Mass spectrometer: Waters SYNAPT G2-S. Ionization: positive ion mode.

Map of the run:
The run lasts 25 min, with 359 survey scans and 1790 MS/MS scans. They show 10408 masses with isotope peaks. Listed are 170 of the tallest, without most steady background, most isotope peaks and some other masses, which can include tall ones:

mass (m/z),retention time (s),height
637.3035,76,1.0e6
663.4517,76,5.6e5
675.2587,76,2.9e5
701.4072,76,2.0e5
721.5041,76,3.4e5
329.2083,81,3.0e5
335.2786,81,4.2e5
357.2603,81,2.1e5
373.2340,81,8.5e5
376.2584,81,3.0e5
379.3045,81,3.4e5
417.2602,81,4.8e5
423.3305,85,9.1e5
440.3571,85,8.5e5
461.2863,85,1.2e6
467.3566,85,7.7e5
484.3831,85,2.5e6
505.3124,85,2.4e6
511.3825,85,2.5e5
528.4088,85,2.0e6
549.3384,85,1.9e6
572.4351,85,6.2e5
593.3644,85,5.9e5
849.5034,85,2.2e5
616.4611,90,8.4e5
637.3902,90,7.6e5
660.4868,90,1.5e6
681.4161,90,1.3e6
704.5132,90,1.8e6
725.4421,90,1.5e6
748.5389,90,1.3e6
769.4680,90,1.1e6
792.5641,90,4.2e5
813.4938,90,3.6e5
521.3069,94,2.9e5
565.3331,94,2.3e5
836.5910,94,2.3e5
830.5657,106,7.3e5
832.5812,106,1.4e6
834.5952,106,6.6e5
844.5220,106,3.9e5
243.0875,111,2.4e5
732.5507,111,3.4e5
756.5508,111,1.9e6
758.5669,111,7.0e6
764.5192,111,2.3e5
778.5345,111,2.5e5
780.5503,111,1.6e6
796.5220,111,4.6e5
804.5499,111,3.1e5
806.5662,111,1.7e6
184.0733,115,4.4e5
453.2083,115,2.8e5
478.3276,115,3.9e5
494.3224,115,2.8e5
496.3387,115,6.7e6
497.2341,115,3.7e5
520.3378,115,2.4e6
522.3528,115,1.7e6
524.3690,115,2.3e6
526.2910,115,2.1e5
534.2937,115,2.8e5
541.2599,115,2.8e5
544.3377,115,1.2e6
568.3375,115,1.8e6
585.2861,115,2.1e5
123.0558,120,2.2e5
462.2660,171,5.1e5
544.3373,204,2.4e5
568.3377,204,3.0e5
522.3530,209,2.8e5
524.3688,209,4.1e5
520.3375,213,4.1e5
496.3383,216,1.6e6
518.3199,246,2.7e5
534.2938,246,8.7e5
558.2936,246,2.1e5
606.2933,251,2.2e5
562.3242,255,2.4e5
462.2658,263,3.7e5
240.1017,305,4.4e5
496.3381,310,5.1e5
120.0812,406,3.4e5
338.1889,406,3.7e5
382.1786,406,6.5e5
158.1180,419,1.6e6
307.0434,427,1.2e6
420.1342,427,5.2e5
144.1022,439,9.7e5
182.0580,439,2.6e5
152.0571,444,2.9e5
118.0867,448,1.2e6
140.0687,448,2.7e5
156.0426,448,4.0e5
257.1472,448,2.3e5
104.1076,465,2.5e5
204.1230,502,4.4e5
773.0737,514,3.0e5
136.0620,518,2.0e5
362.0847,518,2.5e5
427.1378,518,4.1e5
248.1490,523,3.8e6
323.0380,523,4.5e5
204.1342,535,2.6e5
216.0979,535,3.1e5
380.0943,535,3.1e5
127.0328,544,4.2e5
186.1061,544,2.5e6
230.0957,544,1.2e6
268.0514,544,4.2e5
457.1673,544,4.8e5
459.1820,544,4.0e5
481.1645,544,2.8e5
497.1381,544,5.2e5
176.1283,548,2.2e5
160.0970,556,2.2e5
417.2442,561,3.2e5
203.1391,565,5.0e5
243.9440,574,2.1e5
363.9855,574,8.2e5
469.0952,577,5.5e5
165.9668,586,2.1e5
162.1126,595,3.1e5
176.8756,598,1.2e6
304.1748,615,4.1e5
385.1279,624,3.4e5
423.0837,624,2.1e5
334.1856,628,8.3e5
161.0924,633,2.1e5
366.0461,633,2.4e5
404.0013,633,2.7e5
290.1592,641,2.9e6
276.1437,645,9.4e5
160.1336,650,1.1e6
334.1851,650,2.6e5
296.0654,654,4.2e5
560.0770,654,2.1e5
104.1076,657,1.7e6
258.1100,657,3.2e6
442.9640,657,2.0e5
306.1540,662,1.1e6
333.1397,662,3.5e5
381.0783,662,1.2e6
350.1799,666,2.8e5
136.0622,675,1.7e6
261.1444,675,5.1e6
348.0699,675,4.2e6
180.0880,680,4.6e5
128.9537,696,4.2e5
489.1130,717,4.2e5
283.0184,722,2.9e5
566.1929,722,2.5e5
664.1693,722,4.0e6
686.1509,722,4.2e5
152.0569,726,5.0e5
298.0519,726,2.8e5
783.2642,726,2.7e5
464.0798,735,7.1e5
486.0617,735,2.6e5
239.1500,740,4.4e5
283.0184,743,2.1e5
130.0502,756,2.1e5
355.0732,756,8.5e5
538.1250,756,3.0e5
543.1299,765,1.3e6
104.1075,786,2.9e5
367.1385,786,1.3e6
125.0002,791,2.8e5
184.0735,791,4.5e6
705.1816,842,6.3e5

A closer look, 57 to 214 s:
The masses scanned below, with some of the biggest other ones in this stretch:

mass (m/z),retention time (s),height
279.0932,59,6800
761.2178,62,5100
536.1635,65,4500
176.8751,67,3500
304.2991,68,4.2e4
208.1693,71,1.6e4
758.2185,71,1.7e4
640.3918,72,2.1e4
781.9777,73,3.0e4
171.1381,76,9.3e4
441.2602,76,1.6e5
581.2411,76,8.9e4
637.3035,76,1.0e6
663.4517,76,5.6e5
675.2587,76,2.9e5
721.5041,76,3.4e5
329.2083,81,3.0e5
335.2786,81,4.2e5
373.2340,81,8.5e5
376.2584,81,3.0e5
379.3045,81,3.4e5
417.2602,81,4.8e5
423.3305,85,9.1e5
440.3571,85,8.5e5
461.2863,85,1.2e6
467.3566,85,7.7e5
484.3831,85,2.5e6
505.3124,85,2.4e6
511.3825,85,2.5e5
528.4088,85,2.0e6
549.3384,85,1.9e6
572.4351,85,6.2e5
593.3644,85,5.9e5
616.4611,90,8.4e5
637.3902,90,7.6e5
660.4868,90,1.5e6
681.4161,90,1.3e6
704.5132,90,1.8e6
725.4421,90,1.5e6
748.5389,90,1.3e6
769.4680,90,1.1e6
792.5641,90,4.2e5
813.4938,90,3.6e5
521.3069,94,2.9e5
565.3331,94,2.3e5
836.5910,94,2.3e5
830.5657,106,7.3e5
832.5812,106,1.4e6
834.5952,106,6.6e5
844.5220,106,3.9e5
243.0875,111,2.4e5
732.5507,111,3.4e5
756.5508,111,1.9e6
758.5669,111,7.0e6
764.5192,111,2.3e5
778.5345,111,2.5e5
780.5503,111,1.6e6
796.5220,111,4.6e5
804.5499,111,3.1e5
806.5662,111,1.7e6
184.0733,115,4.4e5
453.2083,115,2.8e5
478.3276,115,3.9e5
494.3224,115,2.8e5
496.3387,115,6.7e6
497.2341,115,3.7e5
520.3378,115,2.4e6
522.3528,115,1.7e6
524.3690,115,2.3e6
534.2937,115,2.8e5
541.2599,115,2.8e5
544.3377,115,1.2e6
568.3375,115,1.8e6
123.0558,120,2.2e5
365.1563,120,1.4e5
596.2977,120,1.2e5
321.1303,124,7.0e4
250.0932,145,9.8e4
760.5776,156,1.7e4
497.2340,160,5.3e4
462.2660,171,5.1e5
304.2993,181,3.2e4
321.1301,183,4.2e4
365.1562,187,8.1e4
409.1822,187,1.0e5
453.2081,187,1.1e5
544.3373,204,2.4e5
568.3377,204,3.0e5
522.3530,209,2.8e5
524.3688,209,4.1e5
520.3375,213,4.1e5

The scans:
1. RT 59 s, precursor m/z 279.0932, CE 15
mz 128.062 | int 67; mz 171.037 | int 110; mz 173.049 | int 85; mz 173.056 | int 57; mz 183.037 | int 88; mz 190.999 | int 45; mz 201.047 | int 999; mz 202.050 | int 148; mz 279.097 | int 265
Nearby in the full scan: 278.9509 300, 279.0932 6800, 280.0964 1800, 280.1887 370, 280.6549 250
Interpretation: [M+H]+ of C18H15OP, probably Triphenylphosphine oxide, O=P(c1ccccc1)(c1ccccc1)c1ccccc1.
Annotated peaks:
  m/z 201.047 C12H10OP+ (*P(=O)(c1ccccc1)c1ccccc1)
  m/z 279.097 precursor
Structure candidates for C18H15OP [M+H]+, most likely first:
  Triphenylphosphine oxide, O=P(c1ccccc1)(c1ccccc1)c1ccccc1 0.71
  not listed 0.29

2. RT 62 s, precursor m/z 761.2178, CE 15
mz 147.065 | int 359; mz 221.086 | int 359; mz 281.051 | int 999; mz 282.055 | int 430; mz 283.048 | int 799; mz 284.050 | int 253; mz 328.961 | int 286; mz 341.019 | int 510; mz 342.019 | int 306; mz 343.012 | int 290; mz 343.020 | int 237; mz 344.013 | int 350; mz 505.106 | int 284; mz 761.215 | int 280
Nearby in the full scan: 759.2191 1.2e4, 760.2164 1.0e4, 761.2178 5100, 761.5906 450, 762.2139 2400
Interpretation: Reads as siloxane background ion. This scan alone may not settle the call.

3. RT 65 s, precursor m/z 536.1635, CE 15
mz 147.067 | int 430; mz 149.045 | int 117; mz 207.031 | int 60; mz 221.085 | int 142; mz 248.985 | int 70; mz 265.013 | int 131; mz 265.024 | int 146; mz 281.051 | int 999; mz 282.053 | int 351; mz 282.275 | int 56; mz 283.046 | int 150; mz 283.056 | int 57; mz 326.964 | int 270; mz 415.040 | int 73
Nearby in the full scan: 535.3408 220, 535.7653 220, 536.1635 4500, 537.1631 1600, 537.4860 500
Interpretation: Reads as siloxane background ion.

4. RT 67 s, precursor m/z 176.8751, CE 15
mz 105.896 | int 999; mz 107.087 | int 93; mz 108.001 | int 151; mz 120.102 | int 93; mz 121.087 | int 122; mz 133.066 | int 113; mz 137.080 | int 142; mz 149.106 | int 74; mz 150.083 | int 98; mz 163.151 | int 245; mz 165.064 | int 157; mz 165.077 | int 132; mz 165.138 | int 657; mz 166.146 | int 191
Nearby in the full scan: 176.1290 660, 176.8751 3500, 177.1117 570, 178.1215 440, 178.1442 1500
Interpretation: No confident formula. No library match.

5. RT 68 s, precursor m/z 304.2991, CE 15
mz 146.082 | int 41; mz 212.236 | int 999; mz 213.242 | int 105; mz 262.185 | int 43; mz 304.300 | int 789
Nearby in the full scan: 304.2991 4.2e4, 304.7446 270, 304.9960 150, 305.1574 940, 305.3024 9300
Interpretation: Ion formula C21H38N+; adduct and structure open.

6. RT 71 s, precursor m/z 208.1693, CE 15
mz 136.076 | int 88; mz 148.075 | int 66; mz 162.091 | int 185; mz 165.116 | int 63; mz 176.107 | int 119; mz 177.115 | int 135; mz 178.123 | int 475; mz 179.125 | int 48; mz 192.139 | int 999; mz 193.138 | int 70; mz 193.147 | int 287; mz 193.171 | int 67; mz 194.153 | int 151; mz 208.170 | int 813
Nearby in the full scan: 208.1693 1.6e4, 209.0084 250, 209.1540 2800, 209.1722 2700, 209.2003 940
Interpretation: Best ion formula, uncertain: C13H22NO+.
Annotated peaks:
  m/z 136.076 C8H10NO+
  m/z 178.123 C11H16NO+
  m/z 192.139 C12H18NO+
  m/z 193.147 C12H19NO+•
  m/z 208.170 precursor
Structure candidates for C13H21NO [M+H]+, most likely first:
  CC(C)(C)c1ccc(O)c(C(C)(C)C)n1 (in silico) 0.13
  not listed 0.87

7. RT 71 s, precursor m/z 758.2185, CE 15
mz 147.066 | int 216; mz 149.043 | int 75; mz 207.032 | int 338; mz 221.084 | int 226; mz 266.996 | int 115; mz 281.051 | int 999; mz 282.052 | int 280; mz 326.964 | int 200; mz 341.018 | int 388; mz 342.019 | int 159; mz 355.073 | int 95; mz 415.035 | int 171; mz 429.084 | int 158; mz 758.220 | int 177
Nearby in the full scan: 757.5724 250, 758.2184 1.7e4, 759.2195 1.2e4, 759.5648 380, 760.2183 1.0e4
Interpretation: Reads as siloxane background ion.

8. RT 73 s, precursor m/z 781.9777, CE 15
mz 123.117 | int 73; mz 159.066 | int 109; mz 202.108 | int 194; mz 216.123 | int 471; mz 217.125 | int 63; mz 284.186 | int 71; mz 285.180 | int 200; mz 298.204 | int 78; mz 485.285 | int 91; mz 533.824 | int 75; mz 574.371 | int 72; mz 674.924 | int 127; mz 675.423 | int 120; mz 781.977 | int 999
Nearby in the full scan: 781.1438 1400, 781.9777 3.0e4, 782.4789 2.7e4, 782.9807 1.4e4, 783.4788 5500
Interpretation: Low-mass fragments fit 159.066 C7H11O4+, 123.117 C9H15+. No confident formula. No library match. The spectrum may be mixed.

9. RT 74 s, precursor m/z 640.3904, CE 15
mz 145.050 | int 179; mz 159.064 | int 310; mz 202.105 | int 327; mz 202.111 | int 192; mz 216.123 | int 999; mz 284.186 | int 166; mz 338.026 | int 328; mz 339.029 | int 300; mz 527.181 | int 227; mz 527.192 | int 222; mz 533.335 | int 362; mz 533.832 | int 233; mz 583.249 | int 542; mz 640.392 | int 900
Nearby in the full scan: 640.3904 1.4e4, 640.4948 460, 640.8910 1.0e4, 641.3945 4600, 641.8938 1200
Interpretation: Low-mass fragments fit 145.050 C6H9O4+. No confident formula. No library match.

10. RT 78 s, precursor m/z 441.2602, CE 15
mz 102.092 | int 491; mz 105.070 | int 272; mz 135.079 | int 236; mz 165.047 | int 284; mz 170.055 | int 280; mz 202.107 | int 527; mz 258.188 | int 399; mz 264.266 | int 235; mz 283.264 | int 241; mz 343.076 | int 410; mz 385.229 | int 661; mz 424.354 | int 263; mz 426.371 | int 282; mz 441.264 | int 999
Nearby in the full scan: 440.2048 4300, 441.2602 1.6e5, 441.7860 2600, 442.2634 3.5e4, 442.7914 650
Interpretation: Low-mass fragments fit 105.070 C8H9+, 102.092 C5H12NO+. No confident formula. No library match.

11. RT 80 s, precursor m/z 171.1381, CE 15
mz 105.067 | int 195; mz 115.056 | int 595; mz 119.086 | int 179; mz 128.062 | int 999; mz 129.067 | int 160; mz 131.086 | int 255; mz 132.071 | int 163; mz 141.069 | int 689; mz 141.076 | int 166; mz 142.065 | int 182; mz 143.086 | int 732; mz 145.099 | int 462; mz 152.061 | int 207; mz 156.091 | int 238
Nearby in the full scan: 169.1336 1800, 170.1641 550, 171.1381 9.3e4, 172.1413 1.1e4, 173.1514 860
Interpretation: Best ion formula, uncertain: C10H19O2+. This scan alone may not settle the call. Much of the strong signal is not assigned to this ion.

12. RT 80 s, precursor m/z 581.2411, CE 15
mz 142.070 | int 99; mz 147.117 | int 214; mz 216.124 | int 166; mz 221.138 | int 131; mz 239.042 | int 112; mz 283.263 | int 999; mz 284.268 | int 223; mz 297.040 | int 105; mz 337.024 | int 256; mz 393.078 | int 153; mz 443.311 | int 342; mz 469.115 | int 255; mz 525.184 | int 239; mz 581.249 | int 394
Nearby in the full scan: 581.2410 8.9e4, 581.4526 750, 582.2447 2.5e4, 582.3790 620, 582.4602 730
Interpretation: Low-mass fragments fit 147.117 C11H15+. No confident formula. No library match.

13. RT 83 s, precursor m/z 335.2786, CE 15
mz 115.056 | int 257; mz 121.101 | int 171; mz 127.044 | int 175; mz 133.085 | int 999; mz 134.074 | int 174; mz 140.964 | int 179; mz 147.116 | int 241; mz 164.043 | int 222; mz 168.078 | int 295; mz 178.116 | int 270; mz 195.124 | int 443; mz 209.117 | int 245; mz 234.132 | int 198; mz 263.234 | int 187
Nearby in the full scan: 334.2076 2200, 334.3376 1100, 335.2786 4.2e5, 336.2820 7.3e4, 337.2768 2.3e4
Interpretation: Best ion formula, uncertain: C18H39O5+. The call may need more than this one scan. Much of the strong signal is not assigned to this ion.

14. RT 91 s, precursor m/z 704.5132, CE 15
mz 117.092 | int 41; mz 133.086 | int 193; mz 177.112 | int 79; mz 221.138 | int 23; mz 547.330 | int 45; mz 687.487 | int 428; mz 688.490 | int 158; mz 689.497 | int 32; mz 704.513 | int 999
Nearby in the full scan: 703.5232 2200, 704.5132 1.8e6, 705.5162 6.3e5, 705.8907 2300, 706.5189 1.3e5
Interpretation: Low-mass fragments fit 133.086 C6H13O3+, 117.092 C6H13O2+. Possible markers: 133.086 (polyethylene glycol unit). No confident formula. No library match.

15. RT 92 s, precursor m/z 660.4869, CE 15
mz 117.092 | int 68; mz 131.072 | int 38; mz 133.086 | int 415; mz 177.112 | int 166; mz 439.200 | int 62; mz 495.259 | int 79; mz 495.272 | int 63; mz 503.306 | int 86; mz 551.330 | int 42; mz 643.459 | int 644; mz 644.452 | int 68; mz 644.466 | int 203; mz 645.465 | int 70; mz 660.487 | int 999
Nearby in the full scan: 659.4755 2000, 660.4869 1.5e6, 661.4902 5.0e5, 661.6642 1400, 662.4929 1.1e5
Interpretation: Best ion formula, uncertain: C32H70NO12+. The call may need more than this one scan.

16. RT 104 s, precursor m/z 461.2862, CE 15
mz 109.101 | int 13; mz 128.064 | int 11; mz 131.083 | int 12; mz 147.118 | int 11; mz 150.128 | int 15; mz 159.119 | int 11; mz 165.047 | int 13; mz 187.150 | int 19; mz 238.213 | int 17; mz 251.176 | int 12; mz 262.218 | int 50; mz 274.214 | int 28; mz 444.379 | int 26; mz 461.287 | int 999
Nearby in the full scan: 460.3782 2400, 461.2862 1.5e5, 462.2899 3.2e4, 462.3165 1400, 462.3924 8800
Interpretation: Low-mass fragments fit 150.128 C10H16N+, 147.118 C11H15+, 109.101 C8H13+. No confident formula. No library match.

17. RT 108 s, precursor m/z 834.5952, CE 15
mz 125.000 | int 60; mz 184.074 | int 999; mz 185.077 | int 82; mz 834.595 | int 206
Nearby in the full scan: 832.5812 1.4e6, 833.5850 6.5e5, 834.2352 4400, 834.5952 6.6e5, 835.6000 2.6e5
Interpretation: [M+H]+ of PC 40:6, C48H84NO8P.
Annotated peaks:
  m/z 125.000 C2H6O4P+
  m/z 184.074 C5H15NO4P+
  m/z 834.595 precursor

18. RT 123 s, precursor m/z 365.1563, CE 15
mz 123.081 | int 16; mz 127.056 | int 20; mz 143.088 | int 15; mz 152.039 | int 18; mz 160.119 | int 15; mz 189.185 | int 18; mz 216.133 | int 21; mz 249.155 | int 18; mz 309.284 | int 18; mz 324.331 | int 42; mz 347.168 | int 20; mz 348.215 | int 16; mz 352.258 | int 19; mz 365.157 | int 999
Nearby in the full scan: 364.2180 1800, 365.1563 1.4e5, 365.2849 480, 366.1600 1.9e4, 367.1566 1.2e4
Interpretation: Low-mass fragments fit 123.081 C8H11O+. No confident formula. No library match.

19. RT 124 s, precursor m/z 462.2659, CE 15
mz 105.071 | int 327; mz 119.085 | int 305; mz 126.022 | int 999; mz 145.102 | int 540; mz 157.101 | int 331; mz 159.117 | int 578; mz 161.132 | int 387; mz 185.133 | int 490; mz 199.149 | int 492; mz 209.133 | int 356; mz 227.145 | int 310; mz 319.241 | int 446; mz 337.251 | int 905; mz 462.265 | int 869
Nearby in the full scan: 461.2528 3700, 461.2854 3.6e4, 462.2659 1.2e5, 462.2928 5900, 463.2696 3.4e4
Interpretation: Low-mass fragments fit 161.132 C12H17+, 159.117 C12H15+, 157.101 C12H13+, 145.102 C11H13+, 119.085 C9H11+, 105.071 C8H9+. No confident formula. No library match.

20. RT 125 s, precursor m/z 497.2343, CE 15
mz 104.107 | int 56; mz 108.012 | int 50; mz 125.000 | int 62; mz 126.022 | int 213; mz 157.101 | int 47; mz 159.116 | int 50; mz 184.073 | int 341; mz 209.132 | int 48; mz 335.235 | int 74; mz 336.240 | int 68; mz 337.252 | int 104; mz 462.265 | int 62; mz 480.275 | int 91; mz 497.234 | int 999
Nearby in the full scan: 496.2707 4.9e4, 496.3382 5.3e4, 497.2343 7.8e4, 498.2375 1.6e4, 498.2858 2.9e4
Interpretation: Low-mass fragments fit 157.101 C12H13+, 104.107 C5H14NO+. Possible markers: 104.107 (choline). No confident formula. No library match.

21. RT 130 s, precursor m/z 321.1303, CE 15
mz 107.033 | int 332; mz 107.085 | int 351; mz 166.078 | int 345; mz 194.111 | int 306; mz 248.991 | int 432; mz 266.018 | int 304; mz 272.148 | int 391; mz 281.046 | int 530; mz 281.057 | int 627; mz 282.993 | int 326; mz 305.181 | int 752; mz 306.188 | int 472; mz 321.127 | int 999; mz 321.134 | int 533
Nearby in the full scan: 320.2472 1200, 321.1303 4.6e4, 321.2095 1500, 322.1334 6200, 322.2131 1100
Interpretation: No confident formula. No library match.

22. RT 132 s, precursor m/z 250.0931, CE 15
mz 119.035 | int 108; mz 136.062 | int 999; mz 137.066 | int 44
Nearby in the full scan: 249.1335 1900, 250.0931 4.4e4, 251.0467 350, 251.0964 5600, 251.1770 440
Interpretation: Ion formula C10H12N5O3+; adduct and structure open. This scan alone may not settle the call.
Annotated peaks:
  m/z 119.035 C5H3N4+
  m/z 136.062 C5H6N5+

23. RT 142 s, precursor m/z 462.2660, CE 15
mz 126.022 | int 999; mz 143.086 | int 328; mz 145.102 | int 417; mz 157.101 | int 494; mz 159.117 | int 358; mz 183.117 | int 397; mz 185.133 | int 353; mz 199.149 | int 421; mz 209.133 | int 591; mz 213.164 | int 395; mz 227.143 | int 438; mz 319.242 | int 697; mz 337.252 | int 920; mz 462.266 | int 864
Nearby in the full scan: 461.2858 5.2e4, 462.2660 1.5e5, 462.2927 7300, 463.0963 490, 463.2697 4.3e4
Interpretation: Best ion formula, uncertain: C26H40NO4S+.
Annotated peaks:
  m/z 126.022 C2H8NO3S+
  m/z 143.086 C11H11+
  m/z 145.102 C11H13+
  m/z 157.101 C12H13+
  m/z 159.117 C12H15+
  m/z 183.117 C14H15+
  m/z 185.133 C14H17+
  m/z 199.149 C15H19+
  m/z 209.133 C16H17+
  m/z 213.164 C16H21+
  m/z 227.143 C16H19O+
  m/z 319.242 C24H31+
  m/z 462.266 precursor

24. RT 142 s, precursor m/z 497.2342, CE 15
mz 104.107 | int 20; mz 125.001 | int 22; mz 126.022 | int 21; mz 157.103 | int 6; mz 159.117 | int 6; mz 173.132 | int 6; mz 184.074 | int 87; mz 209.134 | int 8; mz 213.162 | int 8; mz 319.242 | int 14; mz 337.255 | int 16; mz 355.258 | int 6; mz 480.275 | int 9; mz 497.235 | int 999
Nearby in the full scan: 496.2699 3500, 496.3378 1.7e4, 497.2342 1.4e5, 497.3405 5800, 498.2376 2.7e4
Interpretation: Low-mass fragments fit 159.117 C12H15+, 104.107 C5H14NO+. Possible markers: 104.107 (choline). No confident formula. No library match.

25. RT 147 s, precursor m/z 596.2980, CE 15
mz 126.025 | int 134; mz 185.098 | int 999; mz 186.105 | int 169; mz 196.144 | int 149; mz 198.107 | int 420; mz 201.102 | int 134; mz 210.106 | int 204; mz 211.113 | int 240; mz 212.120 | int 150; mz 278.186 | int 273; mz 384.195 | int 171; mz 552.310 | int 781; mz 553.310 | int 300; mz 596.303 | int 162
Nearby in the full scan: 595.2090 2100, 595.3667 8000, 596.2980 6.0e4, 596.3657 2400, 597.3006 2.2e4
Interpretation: Losses from the precursor: CO2 to 552.310. No confident formula. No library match.

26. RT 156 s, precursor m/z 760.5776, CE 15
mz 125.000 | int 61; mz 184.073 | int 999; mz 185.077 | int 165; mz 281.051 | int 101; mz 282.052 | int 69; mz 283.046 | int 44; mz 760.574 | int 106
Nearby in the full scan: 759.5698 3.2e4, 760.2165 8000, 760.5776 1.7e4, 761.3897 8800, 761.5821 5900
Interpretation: Tentatively the lipid PC 34:2 (C42H80NO8P, [M+H]+). What was isolated is the M+2 isotope of that ion. The spectrum may be mixed.

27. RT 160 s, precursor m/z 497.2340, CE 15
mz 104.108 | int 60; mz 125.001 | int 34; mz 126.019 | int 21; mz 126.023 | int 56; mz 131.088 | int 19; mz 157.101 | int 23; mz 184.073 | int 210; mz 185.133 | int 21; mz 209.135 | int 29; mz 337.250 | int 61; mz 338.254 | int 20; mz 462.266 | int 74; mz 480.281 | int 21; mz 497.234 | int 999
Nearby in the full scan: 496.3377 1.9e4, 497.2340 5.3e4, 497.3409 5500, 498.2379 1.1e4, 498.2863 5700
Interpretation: Low-mass fragments fit 157.101 C12H13+, 126.019 C5H4NO3+, 104.108 C5H14NO+. Possible markers: 104.108 (choline). No confident formula. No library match.

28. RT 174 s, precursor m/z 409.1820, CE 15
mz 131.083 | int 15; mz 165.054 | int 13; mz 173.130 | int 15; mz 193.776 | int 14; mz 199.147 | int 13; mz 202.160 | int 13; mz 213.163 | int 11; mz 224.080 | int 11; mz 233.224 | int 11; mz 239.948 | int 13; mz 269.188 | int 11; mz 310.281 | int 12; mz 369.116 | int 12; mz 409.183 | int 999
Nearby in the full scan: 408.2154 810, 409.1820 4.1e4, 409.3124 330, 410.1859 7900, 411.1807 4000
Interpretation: Best ion formula, uncertain: C19H30NaO8+.

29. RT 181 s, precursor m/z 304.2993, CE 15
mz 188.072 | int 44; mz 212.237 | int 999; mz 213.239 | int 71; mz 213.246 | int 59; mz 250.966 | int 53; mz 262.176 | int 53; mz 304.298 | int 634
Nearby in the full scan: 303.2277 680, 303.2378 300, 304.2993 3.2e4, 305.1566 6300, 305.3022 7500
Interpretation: Candidate ion formulas, none certain: C21H38N+, score 0.43. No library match.

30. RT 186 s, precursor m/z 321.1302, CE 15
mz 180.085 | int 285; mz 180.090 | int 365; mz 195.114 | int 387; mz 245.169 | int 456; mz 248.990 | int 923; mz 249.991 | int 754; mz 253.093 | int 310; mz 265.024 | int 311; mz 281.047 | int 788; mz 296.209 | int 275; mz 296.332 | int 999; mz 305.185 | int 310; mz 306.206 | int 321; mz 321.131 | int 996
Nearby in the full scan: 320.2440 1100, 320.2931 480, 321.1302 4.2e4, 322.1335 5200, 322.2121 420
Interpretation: No confident formula. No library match.

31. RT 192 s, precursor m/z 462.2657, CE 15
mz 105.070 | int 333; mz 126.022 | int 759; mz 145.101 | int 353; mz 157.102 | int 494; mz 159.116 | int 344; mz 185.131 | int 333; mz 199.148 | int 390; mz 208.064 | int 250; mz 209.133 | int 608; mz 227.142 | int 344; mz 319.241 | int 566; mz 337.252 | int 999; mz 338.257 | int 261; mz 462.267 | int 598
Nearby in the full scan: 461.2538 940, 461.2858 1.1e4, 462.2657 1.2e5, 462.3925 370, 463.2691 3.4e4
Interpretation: Best ion formula, uncertain: C26H40NO4S+. This scan alone may not settle the call.
Annotated peaks:
  m/z 105.070 C8H9+
  m/z 126.022 C2H8NO3S+
  m/z 145.101 C11H13+
  m/z 157.102 C12H13+
  m/z 199.148 C15H19+
  m/z 208.064 C7H14NO4S+
  m/z 209.133 C16H17+
  m/z 337.252 C24H33O+
  m/z 462.267 precursor

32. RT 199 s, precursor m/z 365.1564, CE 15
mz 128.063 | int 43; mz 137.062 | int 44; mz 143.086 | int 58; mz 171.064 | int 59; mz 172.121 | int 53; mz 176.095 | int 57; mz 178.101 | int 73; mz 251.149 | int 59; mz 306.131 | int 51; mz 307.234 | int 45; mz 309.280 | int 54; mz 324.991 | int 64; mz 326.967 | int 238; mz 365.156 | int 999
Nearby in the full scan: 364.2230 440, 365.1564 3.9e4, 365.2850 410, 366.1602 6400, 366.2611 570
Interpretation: Low-mass fragments fit 143.086 C11H11+. No confident formula. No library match.

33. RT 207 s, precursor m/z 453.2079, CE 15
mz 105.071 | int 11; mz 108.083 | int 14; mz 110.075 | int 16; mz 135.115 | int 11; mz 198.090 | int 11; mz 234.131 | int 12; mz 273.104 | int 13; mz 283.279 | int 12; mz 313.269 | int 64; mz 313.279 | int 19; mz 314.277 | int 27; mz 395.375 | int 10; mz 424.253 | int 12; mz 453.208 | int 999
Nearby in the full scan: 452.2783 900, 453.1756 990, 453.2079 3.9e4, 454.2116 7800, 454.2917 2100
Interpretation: Low-mass fragments fit 105.071 C8H9+. No confident formula. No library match.

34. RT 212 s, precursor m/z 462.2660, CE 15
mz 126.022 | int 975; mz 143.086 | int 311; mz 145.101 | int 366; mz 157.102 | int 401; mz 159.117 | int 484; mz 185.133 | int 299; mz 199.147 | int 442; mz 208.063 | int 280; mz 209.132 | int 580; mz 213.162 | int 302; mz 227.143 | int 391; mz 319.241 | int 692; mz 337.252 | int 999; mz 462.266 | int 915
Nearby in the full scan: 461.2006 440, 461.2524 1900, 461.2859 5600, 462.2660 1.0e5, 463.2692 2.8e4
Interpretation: Best ion formula, uncertain: C26H40NO4S+.
Annotated peaks:
  m/z 126.022 C2H8NO3S+
  m/z 143.086 C11H11+
  m/z 145.101 C11H13+
  m/z 157.102 C12H13+
  m/z 159.117 C12H15+
  m/z 185.133 C14H17+
  m/z 209.132 C16H17+
  m/z 227.143 C16H19O+
  m/z 337.252 C24H33O+
  m/z 462.266 precursor

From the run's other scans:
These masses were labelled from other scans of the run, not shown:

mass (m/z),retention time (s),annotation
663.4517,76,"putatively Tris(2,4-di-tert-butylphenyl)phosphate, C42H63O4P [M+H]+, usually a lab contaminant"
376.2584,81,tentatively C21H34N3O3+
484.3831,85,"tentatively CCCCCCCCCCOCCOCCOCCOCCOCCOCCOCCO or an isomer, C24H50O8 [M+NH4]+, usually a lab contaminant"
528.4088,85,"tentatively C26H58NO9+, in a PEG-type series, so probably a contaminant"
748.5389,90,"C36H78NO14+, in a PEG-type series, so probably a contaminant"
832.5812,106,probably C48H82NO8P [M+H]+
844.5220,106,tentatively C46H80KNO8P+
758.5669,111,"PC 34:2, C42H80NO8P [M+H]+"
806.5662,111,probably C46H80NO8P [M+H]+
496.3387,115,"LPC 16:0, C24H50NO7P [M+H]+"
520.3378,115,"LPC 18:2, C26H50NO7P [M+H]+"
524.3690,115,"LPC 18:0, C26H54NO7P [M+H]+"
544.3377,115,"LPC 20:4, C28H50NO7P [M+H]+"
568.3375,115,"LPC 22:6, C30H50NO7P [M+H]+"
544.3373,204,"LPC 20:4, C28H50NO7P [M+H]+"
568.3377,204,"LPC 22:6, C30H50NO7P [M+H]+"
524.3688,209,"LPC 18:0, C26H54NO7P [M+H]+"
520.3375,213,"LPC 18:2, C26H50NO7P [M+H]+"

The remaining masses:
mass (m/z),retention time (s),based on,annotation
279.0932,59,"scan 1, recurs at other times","likely Triphenylphosphine oxide, C18H15OP [M+H]+, usually a lab contaminant (perhaps background, or a peak's tail)"
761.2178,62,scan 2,probably a siloxane background ion
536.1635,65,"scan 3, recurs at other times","probably a siloxane background ion (perhaps background, or a peak's tail)"
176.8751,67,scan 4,not assigned
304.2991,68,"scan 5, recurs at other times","probably C21H38N+ (perhaps background, or a peak's tail)"
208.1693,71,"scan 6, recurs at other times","tentatively C13H22NO+ (perhaps background, or a peak's tail)"
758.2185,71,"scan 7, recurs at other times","probably a siloxane background ion (perhaps background, or a peak's tail)"
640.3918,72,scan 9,not assigned
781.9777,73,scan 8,not assigned
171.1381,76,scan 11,tentatively C10H19O2+ (the spectrum may be mixed)
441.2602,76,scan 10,not assigned
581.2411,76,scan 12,not assigned
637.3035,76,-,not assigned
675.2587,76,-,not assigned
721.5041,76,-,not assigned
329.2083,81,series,"probably an ethoxylated polymer, in a series 44.026 Da apart in neutral mass"
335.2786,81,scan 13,"tentatively C18H39O5+ (the spectrum may be mixed), in a PEG-type series, so probably a contaminant"
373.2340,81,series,"probably an ethoxylated polymer, in a series 44.026 Da apart in neutral mass"
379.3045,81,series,"probably an ethoxylated polymer, in a series 44.026 Da apart in neutral mass"
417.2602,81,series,"probably an ethoxylated polymer, in a series 44.026 Da apart in neutral mass"
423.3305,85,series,"probably an ethoxylated polymer, in a series 44.026 Da apart in neutral mass"
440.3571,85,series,"probably an ethoxylated polymer, in a series 44.026 Da apart in neutral mass"
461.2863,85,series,"probably an ethoxylated polymer, in a series 44.026 Da apart in neutral mass"
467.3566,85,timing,"probably [M+H]+ of the molecule that gives 484.3831 (tentatively CCCCCCCCCCOCCOCCOCCOCCOCCOCCOCCO or an isomer), usually a lab contaminant"
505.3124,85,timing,"probably [M+K]+ of the molecule that gives 484.3831 (tentatively CCCCCCCCCCOCCOCCOCCOCCOCCOCCOCCO or an isomer), usually a lab contaminant"
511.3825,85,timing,"probably [M+H]+ of the molecule that gives 528.4088 (tentatively C26H54O9), in a PEG-type series, so probably a contaminant"
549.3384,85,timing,"probably [M+K]+ of the molecule that gives 528.4088 (tentatively C26H54O9), in a PEG-type series, so probably a contaminant"
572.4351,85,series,"probably an ethoxylated polymer, in a series 44.026 Da apart in neutral mass"
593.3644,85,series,"probably an ethoxylated polymer, in a series 44.026 Da apart in neutral mass"
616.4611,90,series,"probably an ethoxylated polymer, in a series 44.026 Da apart in neutral mass"
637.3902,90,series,"probably an ethoxylated polymer, in a series 44.026 Da apart in neutral mass"
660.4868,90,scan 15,"tentatively C32H70NO12+, in a PEG-type series, so probably a contaminant"
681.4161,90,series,"probably an ethoxylated polymer, in a series 44.026 Da apart in neutral mass"
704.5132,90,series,"probably an ethoxylated polymer, in a series 44.026 Da apart in neutral mass"
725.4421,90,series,"probably an ethoxylated polymer, in a series 44.026 Da apart in neutral mass"
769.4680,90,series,"probably an ethoxylated polymer, in a series 44.026 Da apart in neutral mass"
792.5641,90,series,"probably an ethoxylated polymer, in a series 44.026 Da apart in neutral mass"
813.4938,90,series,"probably an ethoxylated polymer, in a series 44.026 Da apart in neutral mass"
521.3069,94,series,"probably an ethoxylated polymer, in a series 44.026 Da apart in neutral mass"
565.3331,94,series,"probably an ethoxylated polymer, in a series 44.026 Da apart in neutral mass"
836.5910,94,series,"probably an ethoxylated polymer, in a series 44.026 Da apart in neutral mass"
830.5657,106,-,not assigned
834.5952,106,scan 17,"PC 40:6, C48H84NO8P [M+H]+"
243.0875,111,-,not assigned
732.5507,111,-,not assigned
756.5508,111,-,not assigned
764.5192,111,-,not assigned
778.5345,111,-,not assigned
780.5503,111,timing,probably [M+Na]+ of the molecule that gives 758.5669 (PC 34:2)
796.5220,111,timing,probably [M+K]+ of the molecule that gives 758.5669 (PC 34:2)
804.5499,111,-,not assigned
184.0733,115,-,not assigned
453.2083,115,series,"probably an ethoxylated polymer, in a series 44.026 Da apart in neutral mass"
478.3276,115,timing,probably [M+H-H2O]+ of the molecule that gives 496.3387 (LPC 16:0)
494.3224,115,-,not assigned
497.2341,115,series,"probably an ethoxylated polymer, in a series 44.026 Da apart in neutral mass"
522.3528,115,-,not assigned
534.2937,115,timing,probably [M+K]+ of the molecule that gives 496.3387 (LPC 16:0)
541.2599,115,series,"probably an ethoxylated polymer, in a series 44.026 Da apart in neutral mass"
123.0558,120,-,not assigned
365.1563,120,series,"probably an ethoxylated polymer, in a series 44.026 Da apart in neutral mass"
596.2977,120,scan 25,not assigned
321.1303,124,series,"probably an ethoxylated polymer, in a series 44.026 Da apart in neutral mass"
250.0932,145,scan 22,probably C10H12N5O3+
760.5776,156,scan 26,perhaps an isotope peak of C42H81NO8P+
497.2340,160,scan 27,not assigned
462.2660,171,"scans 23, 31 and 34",tentatively C26H40NO4S+
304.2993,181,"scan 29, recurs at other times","not assigned (perhaps background, or a peak's tail)"
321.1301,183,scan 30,not assigned
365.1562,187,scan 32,not assigned
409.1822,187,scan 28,tentatively C19H30NaO8+
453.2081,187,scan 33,not assigned
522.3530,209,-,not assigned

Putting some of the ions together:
- At 85 s, 3 masses probably come from one molecule, tentatively CCCCCCCCCCOCCOCCOCCOCCOCCOCCOCCO or an isomer (C24H50O8), usually a lab contaminant: 484.3831 [M+NH4]+, 467.3566 [M+H]+ and 505.3124 [M+K]+.
- At 85 s, 3 masses probably come from one molecule, C26H54O9, in a PEG-type series, so probably a contaminant: 528.4088 [M+NH4]+, 511.3825 [M+H]+ and 549.3384 [M+K]+.
- At 111 s, 3 masses probably come from one molecule, PC 34:2 (C42H80NO8P): 758.5669 [M+H]+, 780.5503 [M+Na]+ and 796.5220 [M+K]+.
- At 115 s, 3 masses probably come from one molecule, LPC 16:0 (C24H50NO7P): 496.3387 [M+H]+, 534.2937 [M+K]+ and 478.3276 [M+H-H2O]+.